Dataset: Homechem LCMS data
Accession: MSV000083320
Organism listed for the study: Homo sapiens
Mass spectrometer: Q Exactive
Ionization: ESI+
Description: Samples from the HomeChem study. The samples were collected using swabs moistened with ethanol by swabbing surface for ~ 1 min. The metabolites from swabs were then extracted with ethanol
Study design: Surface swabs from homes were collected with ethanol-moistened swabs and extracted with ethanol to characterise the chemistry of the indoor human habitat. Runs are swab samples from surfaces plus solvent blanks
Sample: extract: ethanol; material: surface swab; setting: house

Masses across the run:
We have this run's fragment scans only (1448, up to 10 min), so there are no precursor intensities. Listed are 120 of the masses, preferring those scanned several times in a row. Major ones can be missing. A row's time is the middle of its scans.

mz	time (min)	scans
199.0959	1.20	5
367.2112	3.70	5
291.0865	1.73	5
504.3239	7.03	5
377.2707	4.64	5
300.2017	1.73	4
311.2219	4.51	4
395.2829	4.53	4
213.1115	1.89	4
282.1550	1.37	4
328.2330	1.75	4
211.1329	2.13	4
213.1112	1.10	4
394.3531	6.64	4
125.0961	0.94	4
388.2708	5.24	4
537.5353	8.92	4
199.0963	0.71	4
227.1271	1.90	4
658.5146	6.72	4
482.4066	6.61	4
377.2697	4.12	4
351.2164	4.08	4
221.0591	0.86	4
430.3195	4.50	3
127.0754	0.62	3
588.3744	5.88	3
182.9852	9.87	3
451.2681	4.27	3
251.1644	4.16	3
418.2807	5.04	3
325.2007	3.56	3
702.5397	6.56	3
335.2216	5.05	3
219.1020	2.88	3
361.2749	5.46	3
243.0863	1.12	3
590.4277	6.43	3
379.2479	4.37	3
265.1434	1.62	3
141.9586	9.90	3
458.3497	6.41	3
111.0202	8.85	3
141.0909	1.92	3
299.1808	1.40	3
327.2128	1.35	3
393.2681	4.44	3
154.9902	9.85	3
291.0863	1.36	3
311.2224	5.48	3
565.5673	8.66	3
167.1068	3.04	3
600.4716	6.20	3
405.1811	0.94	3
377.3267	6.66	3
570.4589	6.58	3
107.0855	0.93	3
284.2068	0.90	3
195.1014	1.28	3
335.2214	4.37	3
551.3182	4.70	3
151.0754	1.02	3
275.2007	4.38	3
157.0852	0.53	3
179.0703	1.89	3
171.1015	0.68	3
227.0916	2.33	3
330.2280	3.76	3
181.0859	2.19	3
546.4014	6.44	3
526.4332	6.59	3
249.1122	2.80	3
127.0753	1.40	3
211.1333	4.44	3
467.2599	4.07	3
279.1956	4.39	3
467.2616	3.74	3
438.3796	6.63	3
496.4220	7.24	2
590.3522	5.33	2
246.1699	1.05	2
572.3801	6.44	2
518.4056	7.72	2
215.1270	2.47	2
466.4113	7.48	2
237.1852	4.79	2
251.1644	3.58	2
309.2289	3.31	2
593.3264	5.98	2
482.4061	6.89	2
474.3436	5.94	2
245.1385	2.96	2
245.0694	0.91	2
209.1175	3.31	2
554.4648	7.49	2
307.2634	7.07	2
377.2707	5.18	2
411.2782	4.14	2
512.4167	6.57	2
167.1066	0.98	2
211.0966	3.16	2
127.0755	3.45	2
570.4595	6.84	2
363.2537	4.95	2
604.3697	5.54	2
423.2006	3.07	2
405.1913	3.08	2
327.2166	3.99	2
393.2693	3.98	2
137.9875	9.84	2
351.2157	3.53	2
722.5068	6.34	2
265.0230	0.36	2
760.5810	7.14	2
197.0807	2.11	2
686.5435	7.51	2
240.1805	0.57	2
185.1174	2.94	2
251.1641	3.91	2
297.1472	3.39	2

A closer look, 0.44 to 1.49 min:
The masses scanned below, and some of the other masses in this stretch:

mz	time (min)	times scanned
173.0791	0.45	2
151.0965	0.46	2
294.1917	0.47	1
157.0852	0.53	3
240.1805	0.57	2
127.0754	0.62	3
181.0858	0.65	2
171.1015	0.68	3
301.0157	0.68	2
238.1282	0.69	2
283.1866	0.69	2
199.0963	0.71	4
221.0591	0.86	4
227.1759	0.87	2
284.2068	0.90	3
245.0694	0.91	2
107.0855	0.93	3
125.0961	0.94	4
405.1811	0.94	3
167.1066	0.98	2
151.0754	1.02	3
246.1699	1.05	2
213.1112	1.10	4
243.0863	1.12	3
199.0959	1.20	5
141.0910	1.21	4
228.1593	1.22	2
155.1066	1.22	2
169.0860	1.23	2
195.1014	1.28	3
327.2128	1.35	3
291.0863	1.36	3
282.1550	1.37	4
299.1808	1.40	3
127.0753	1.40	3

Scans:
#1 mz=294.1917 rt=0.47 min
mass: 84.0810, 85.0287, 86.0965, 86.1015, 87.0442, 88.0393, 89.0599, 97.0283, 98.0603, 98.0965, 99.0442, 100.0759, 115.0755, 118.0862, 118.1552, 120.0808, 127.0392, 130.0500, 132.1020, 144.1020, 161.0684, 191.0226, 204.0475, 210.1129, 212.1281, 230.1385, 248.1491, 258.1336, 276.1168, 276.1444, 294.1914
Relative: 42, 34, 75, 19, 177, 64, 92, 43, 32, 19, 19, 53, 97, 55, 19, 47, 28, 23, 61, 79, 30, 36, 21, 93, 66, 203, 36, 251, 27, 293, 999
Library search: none. No formula scored well. Mass differences fit C2H6O to 248.1491. Small ions: 144.1020 C7H14NO2+, 132.1020 C6H14NO2+, 118.0862 C5H12NO2+, 115.0755 C6H11O2+, 100.0759 C5H10NO+, 98.0965 C6H12N+, 89.0599 C4H9O2+, 88.0393 C3H6NO2+, 87.0442 C4H7O2+, 86.0965 C5H12N+, 85.0287 C4H5O2+, 84.0810 C5H10N+. Commonly read as 89.0599 (polyethylene glycol unit), 86.0965 (leucine or isoleucine immonium), though other structures fit.

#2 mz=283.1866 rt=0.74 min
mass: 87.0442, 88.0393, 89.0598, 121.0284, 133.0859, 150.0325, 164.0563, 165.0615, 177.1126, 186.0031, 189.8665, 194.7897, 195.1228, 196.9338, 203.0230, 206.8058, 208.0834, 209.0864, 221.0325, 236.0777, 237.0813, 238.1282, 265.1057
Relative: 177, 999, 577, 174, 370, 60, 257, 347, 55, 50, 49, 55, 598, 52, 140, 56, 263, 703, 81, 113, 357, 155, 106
Likely formula C11H23NO6 ([M+NH4]+, ion C11H27N2O6+). (p = 0.94). Likely class: Carboxylic acids and derivatives.
Possible structures for C11H23NO6 [M+NH4]+ (probability): 2-[2-[2-(2-ethoxyethoxy)ethoxy]ethoxy]ethyl carbamate, CCOCCOCCOCCOCCOC(N)=O, p=0.04; NCCC(=O)OCCOCCOCCOCCO, p=0.04; CCNC(=O)OCCOCCOCCOCCO (in silico), p=0.03; none of these, p=0.89
Assigned peaks: 238.1282 = C9H20NO6+ (C2H7N lost); 195.1228 = C8H19O5+ (C3H8N2O lost); 177.1126 = C8H17O4+; 133.0859 = C6H13O3+; 121.0284 = C7H5O2+; 89.0598 = C4H9O2+; 88.0393 = C3H6NO2+; 87.0442 = C4H7O2+

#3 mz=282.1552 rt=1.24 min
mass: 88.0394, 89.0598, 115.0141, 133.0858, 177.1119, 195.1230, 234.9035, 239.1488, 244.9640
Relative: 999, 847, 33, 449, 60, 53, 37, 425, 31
The ion is C11H24NO7+. (p = 1.00). Likely class: Carboxylic acids and derivatives.
Assigned peaks: 239.1488 = C10H23O6+ (HNCO lost); 195.1230 = C8H19O5+ (C3H5NO2 lost); 177.1119 = C8H17O4+; 133.0858 = C6H13O3+; 89.0598 = C4H9O2+; 88.0394 = C3H6NO2+

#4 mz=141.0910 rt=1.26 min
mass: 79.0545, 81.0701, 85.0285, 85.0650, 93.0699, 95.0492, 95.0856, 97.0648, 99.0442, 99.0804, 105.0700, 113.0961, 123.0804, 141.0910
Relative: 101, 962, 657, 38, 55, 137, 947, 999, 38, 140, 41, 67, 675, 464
The ion is C8H13O2+. (p = 1.00).
Possible structures (probability): 3-(oxan-2-yl)propanoic acid, O=C(O)CCC1CCCCO1 as [M+H-H2O]+, p=0.22; Dimedone, CC1(C)CC(=O)CC(=O)C1 as [M+H]+, p=0.10; 5-(1-hydroxy-2-methylpropyl)oxolan-2-one, CC(C)C(O)C1CCC(=O)O1 as [M+H-H2O]+, p=0.06; none of these, p=0.62
Assigned peaks: 141.0910 = precursor; 123.0804 = C8H11O+ (H2O lost); 113.0961 = C7H13O+ (CO lost); 105.0700 = C8H9+ (2 H2O lost); 99.0804 = C6H11O+ (C2H2O lost); 97.0648 = C6H9O+ (C2H4O lost); 95.0856 = C7H11+ (CH2O2 lost); 95.0492 = C6H7O+ (C2H6O lost); 93.0699 = C7H9+ (CH4O2 lost); 85.0285 = C4H5O2+ (C4H8 lost); 81.0701 = C6H9+ (C2H4O2 lost); 79.0545 = C6H7+ (C2H6O2 lost)

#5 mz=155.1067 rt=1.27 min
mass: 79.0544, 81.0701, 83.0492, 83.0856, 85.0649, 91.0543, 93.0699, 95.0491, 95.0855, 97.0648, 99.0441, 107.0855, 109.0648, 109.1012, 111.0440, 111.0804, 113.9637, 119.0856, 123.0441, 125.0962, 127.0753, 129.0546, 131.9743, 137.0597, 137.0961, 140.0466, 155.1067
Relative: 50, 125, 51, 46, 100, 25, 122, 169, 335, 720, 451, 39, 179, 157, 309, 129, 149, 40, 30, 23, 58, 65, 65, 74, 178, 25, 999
The ion is C9H15O2+. (p = 1.00).
Assigned peaks: 155.1067 = precursor; 137.0961 = C9H13O+ (H2O lost); 127.0753 = C7H11O2+ (C2H4 lost); 119.0856 = C9H11+ (2 H2O lost); 111.0804 = C7H11O+ (C2H4O lost); 111.0440 = C6H7O2+ (C3H8 lost); 109.1012 = C8H13+ (CH2O2 lost); 109.0648 = C7H9O+ (C2H6O lost); 107.0855 = C8H11+ (CH4O2 lost); 99.0441 = C5H7O2+ (C4H8 lost); 97.0648 = C6H9O+ (C3H6O lost); 95.0855 = C7H11+ (C2H4O2 lost); 95.0491 = C6H7O+ (C3H8O lost); 93.0699 = C7H9+ (C2H6O2 lost); 85.0649 = C5H9O+ (C4H6O lost); 83.0856 = C6H11+ (C3H4O2 lost); 83.0492 = C5H7O+ (C4H8O lost); 81.0701 = C6H9+ (C3H6O2 lost); 79.0544 = C6H7+ (C3H8O2 lost)

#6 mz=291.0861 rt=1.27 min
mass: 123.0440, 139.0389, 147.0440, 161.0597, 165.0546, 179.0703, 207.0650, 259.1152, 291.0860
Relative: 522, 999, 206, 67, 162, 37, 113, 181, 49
[M+H]+, C15H14O6, Oc1cc(O)c2c(c1)OC(c1ccc(O)c(O)c1)C(O)C2, epicatechin [level 2] The isomer 3`,4,4`,5,7-Pentahydroxyflavan (Oc1cc(O)c2c(c1)OC(c1ccc(O)c(O)c1)CC2O) fits about as well. Belongs to Phenylpropanoids and polyketides > Flavonoids.
Assigned peaks: 291.0860 = precursor; 207.0650 = C11H11O4+ (C4H4O2 lost); 179.0703 = C10H11O3+; 165.0546 = C9H9O3+; 161.0597 = C10H9O2+; 147.0440 = C9H7O2+; 139.0389 = C7H7O3+; 123.0440 = C7H7O2+

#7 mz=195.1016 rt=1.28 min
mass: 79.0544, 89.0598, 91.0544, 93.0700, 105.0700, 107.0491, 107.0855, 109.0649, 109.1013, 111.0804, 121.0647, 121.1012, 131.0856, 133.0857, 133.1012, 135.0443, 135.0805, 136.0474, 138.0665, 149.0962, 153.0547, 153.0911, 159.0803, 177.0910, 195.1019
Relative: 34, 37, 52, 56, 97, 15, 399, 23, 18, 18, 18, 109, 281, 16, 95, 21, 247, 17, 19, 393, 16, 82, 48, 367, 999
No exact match. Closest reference: Loliolide, CC1(C)CC(O)CC2(C)OC(=O)C=C12 ([M+H]+ 197.1172), shifted by -2.0157 (-H2). Likely C11H14O3, observed as [M+H]+. Likely change: two fewer hydrogens (one more ring or double bond). The link is tentative.
Assigned peaks: 195.1019 = precursor; 177.0910 = C11H13O2+ (H2O lost); 159.0803 = C11H11O+ (2 H2O lost); 149.0962 = C10H13O+ (CH2O2 lost); 135.0805 = C9H11O+ (C2H4O2 lost); 135.0443 = C8H7O2+ (C3H8O lost); 133.1012 = C10H13+ (CH2O3 lost); 131.0856 = C10H11+ (CH2O2 + H2O lost); 121.1012 = C9H13+ (C2H2O3 lost); 121.0647 = C8H9O+ (C3H6O2 lost); 109.1013 = C8H13+ (C3H2O3 lost); 109.0649 = C7H9O+ (C4H6O2 lost); 107.0855 = C8H11+ (C3H4O3 lost); 107.0491 = C7H7O+ (C4H8O2 lost); 105.0700 = C8H9+ (C3H6O3 lost); 93.0700 = C7H9+; 91.0544 = C7H7+; 79.0544 = C6H7+

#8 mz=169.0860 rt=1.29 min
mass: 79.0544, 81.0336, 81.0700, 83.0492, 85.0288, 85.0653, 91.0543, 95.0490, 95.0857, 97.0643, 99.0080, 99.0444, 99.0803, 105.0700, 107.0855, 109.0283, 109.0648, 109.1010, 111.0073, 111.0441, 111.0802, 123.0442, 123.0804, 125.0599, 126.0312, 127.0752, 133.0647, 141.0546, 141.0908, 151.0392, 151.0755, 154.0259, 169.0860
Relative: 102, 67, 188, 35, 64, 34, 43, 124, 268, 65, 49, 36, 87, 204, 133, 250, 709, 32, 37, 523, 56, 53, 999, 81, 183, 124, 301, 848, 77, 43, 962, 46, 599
The ion is C9H13O3+. (p = 1.00).
Assigned peaks: 169.0860 = precursor; 151.0755 = C9H11O2+ (H2O lost); 141.0908 = C8H13O2+ (CO lost); 141.0546 = C7H9O3+ (C2H4 lost); 133.0647 = C9H9O+ (2 H2O lost); 127.0752 = C7H11O2+ (C2H2O lost); 126.0312 = C6H6O3+•; 125.0599 = C7H9O2+ (C2H4O lost); 123.0804 = C8H11O+ (CH2O2 lost); 123.0442 = C7H7O2+ (C2H6O lost); 111.0802 = C7H11O+ (C2H2O2 lost); 111.0441 = C6H7O2+ (C3H6O lost); 109.0648 = C7H9O+ (C2H4O2 lost); 109.0283 = C6H5O2+ (C3H8O lost); 107.0855 = C8H11+ (CH2O3 lost); 105.0700 = C8H9+ (CH2O2 + H2O lost); 99.0803 = C6H11O+ (C3H2O2 lost); 99.0080 = C4H3O3+ (C5H10 lost); 97.0643 = C6H9O+ (C3H4O2 lost); 95.0857 = C7H11+ (C2H2O3 lost); 95.0490 = C6H7O+ (C3H6O2 lost); 91.0543 = C7H7+ (C2H6O3 lost); 85.0288 = C4H5O2+ (C5H8O lost); 81.0700 = C6H9+ (C3H4O3 lost); 81.0336 = C5H5O+ (C4H8O2 lost); 79.0544 = C6H7+ (C3H6O3 lost)

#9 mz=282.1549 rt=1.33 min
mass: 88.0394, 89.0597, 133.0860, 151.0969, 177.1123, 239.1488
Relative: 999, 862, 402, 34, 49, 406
The ion is C11H24NO7+. (p = 1.00). Likely class: Carboxylic acids and derivatives.
Assigned peaks: 239.1488 = C10H23O6+ (HNCO lost); 177.1123 = C8H17O4+; 133.0860 = C6H13O3+; 89.0597 = C4H9O2+; 88.0394 = C3H6NO2+

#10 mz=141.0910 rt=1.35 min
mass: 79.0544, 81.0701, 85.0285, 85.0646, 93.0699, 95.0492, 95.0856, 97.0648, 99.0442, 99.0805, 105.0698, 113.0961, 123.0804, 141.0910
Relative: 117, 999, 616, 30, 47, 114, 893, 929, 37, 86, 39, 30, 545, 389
The ion is C8H13O2+. (p = 1.00).
Possible structures (probability): 3-(oxan-2-yl)propanoic acid, O=C(O)CCC1CCCCO1 as [M+H-H2O]+, p=0.11; Dimedone, CC1(C)CC(=O)CC(=O)C1 as [M+H]+, p=0.10; 5-(1-hydroxy-2-methylpropyl)oxolan-2-one, CC(C)C(O)C1CCC(=O)O1 as [M+H-H2O]+, p=0.06; none of these, p=0.73
Assigned peaks: 141.0910 = precursor; 123.0804 = C8H11O+ (H2O lost); 99.0805 = C6H11O+ (C2H2O lost); 97.0648 = C6H9O+ (C2H4O lost); 95.0856 = C7H11+ (CH2O2 lost); 95.0492 = C6H7O+ (C2H6O lost); 93.0699 = C7H9+ (CH4O2 lost); 85.0285 = C4H5O2+ (C4H8 lost); 81.0701 = C6H9+ (C2H4O2 lost); 79.0544 = C6H7+ (C2H6O2 lost)

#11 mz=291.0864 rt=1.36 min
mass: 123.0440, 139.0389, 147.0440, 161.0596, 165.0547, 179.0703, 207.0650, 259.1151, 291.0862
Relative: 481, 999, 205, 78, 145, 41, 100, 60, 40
Level 2: epicatechin | C15H14O6 | [M+H]+ | Oc1cc(C2Oc3cc(O)cc(O)c3CC2O)ccc1O The spectrum does not separate it from 3`,4,4`,5,7-Pentahydroxyflavan (Oc1cc(O)c2c(c1)OC(c1ccc(O)c(O)c1)CC2O).
Assigned peaks: 291.0862 = precursor; 207.0650 = C11H11O4+ (C4H4O2 lost); 179.0703 = C10H11O3+; 165.0547 = C9H9O3+; 161.0596 = C10H9O2+; 147.0440 = C9H7O2+; 139.0389 = C7H7O3+; 123.0440 = C7H7O2+

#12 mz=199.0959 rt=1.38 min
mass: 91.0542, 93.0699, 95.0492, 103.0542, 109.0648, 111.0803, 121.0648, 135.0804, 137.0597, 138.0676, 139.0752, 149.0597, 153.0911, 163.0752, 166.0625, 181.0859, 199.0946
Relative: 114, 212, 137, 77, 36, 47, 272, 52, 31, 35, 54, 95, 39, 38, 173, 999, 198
Level 3: related to the [M+H]+ ion of Methylxanthoxylin, COc1cc(OC)c(C(C)=O)c(O)c1C, with -C (-12.0000 Da). So [M+H]+ of C10H14O4. The formula is firmer than the structure.
Assigned peaks: 199.0946 = precursor; 181.0859 = C10H13O3+ (H2O lost); 166.0625 = C9H10O3+•; 163.0752 = C10H11O2+ (2 H2O lost); 153.0911 = C9H13O2+ (CH2O2 lost); 149.0597 = C9H9O2+; 139.0752 = C8H11O2+ (C2H4O2 lost); 137.0597 = C8H9O2+ (C2H6O2 lost); 135.0804 = C9H11O+ (CH2O2 + H2O lost); 121.0648 = C8H9O+ (C2H6O3 lost); 109.0648 = C7H9O+ (C3H6O3 lost); 103.0542 = C8H7+; 95.0492 = C6H7O+; 93.0699 = C7H9+; 91.0542 = C7H7+

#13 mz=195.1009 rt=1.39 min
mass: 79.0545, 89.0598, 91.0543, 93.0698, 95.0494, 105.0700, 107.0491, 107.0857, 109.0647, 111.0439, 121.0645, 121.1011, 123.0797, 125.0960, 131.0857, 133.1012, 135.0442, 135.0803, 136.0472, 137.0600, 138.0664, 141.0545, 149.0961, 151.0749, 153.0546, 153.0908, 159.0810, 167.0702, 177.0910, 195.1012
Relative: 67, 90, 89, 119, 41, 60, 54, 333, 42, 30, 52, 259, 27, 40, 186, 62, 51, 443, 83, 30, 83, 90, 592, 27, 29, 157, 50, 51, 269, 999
The ion is C11H15O3+. (p = 1.00).
Assigned peaks: 195.1012 = precursor; 177.0910 = C11H13O2+ (H2O lost); 167.0702 = C9H11O3+ (C2H4 lost); 159.0810 = C11H11O+ (2 H2O lost); 153.0908 = C9H13O2+ (C2H2O lost); 153.0546 = C8H9O3+ (C3H6 lost); 151.0749 = C9H11O2+ (C2H4O lost); 149.0961 = C10H13O+ (CH2O2 lost); 141.0545 = C7H9O3+ (C4H6 lost); 137.0600 = C8H9O2+ (C3H6O lost); 135.0803 = C9H11O+ (C2H4O2 lost); 135.0442 = C8H7O2+ (C3H8O lost); 133.1012 = C10H13+ (CH2O3 lost); 131.0857 = C10H11+ (CH2O2 + H2O lost); 125.0960 = C8H13O+ (C3H2O2 lost); 123.0797 = C8H11O+ (C3H4O2 lost); 121.1011 = C9H13+ (C2H2O3 lost); 121.0645 = C8H9O+ (C3H6O2 lost); 111.0439 = C6H7O2+ (C5H8O lost); 109.0647 = C7H9O+ (C4H6O2 lost); 107.0857 = C8H11+ (C3H4O3 lost); 107.0491 = C7H7O+ (C4H8O2 lost); 105.0700 = C8H9+ (C3H6O3 lost); 95.0494 = C6H7O+; 93.0698 = C7H9+; 91.0543 = C7H7+; 79.0545 = C6H7+

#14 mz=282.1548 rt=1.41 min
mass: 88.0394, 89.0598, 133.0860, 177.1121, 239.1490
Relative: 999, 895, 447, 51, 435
The ion is C11H24NO7+. (p = 1.00).
Assigned peaks: 239.1490 = C10H23O6+ (HNCO lost); 177.1121 = C8H17O4+; 133.0860 = C6H13O3+; 89.0598 = C4H9O2+; 88.0394 = C3H6NO2+

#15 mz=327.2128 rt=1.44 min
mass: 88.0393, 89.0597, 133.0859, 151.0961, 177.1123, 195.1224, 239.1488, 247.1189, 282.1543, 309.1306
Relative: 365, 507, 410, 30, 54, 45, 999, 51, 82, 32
Likely formula C13H27NO7 ([M+NH4]+, ion C13H31N2O7+). (p = 0.81).
Assigned peaks: 282.1543 = C11H24NO7+ (C2H7N lost); 239.1488 = C10H23O6+ (C3H8N2O lost); 195.1224 = C8H19O5+; 177.1123 = C8H17O4+; 133.0859 = C6H13O3+; 89.0597 = C4H9O2+; 88.0393 = C3H6NO2+

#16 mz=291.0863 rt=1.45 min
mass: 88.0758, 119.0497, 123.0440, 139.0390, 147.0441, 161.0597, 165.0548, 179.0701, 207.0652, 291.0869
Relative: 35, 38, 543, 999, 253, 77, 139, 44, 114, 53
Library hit: epicatechin; C15H14O6; [M+H]+; Oc1cc(O)c2c(c1)OC(c1ccc(O)c(O)c1)C(O)C2. Could also be 3`,4,4`,5,7-Pentahydroxyflavan (Oc1cc(O)c2c(c1)OC(c1ccc(O)c(O)c1)CC2O). Belongs to Flavonoids.
Assigned peaks: 291.0869 = precursor; 207.0652 = C11H11O4+ (C4H4O2 lost); 179.0701 = C10H11O3+; 165.0548 = C9H9O3+; 161.0597 = C10H9O2+; 147.0441 = C9H7O2+; 139.0390 = C7H7O3+; 123.0440 = C7H7O2+; 119.0497 = C8H7O+

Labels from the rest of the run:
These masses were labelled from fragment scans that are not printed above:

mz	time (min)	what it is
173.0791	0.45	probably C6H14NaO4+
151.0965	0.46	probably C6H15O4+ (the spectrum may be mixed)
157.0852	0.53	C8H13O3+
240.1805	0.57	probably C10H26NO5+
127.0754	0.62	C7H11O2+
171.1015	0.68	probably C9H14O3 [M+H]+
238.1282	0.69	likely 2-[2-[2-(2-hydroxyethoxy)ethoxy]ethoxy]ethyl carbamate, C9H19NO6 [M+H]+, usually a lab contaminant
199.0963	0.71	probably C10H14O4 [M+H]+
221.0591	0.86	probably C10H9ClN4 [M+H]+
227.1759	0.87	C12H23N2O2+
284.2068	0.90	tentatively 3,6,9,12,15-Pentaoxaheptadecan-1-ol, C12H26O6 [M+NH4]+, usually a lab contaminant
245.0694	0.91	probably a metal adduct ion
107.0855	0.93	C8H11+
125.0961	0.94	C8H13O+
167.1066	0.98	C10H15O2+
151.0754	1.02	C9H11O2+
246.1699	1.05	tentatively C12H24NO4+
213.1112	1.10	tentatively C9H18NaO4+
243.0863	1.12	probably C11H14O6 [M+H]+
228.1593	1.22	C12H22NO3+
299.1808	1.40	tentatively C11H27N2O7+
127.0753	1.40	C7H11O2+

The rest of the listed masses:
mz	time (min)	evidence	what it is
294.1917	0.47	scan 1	no label
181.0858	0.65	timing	probably [M+H-H2O]+ of the molecule that gives 199.0963 (C10H14O4)
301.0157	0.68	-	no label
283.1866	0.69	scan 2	probably C11H23NO6 [M+NH4]+
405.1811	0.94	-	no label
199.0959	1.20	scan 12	probably C10H14O4 [M+H]+
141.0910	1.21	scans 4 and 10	C8H13O2+
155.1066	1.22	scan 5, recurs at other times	C9H15O2+ (perhaps background, or a peak's tail)
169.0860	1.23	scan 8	C9H13O3+
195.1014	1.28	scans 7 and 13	probably C11H14O3 [M+H]+
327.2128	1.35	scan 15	probably C13H27NO7 [M+NH4]+
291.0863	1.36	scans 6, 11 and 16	putatively epicatechin or an isomer, C15H14O6 [M+H]+
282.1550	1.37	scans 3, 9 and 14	C11H24NO7+

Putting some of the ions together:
- At 0.71 min, 2 masses probably come from one molecule, C10H14O4: 199.0963 [M+H]+ and 181.0858 [M+H-H2O]+.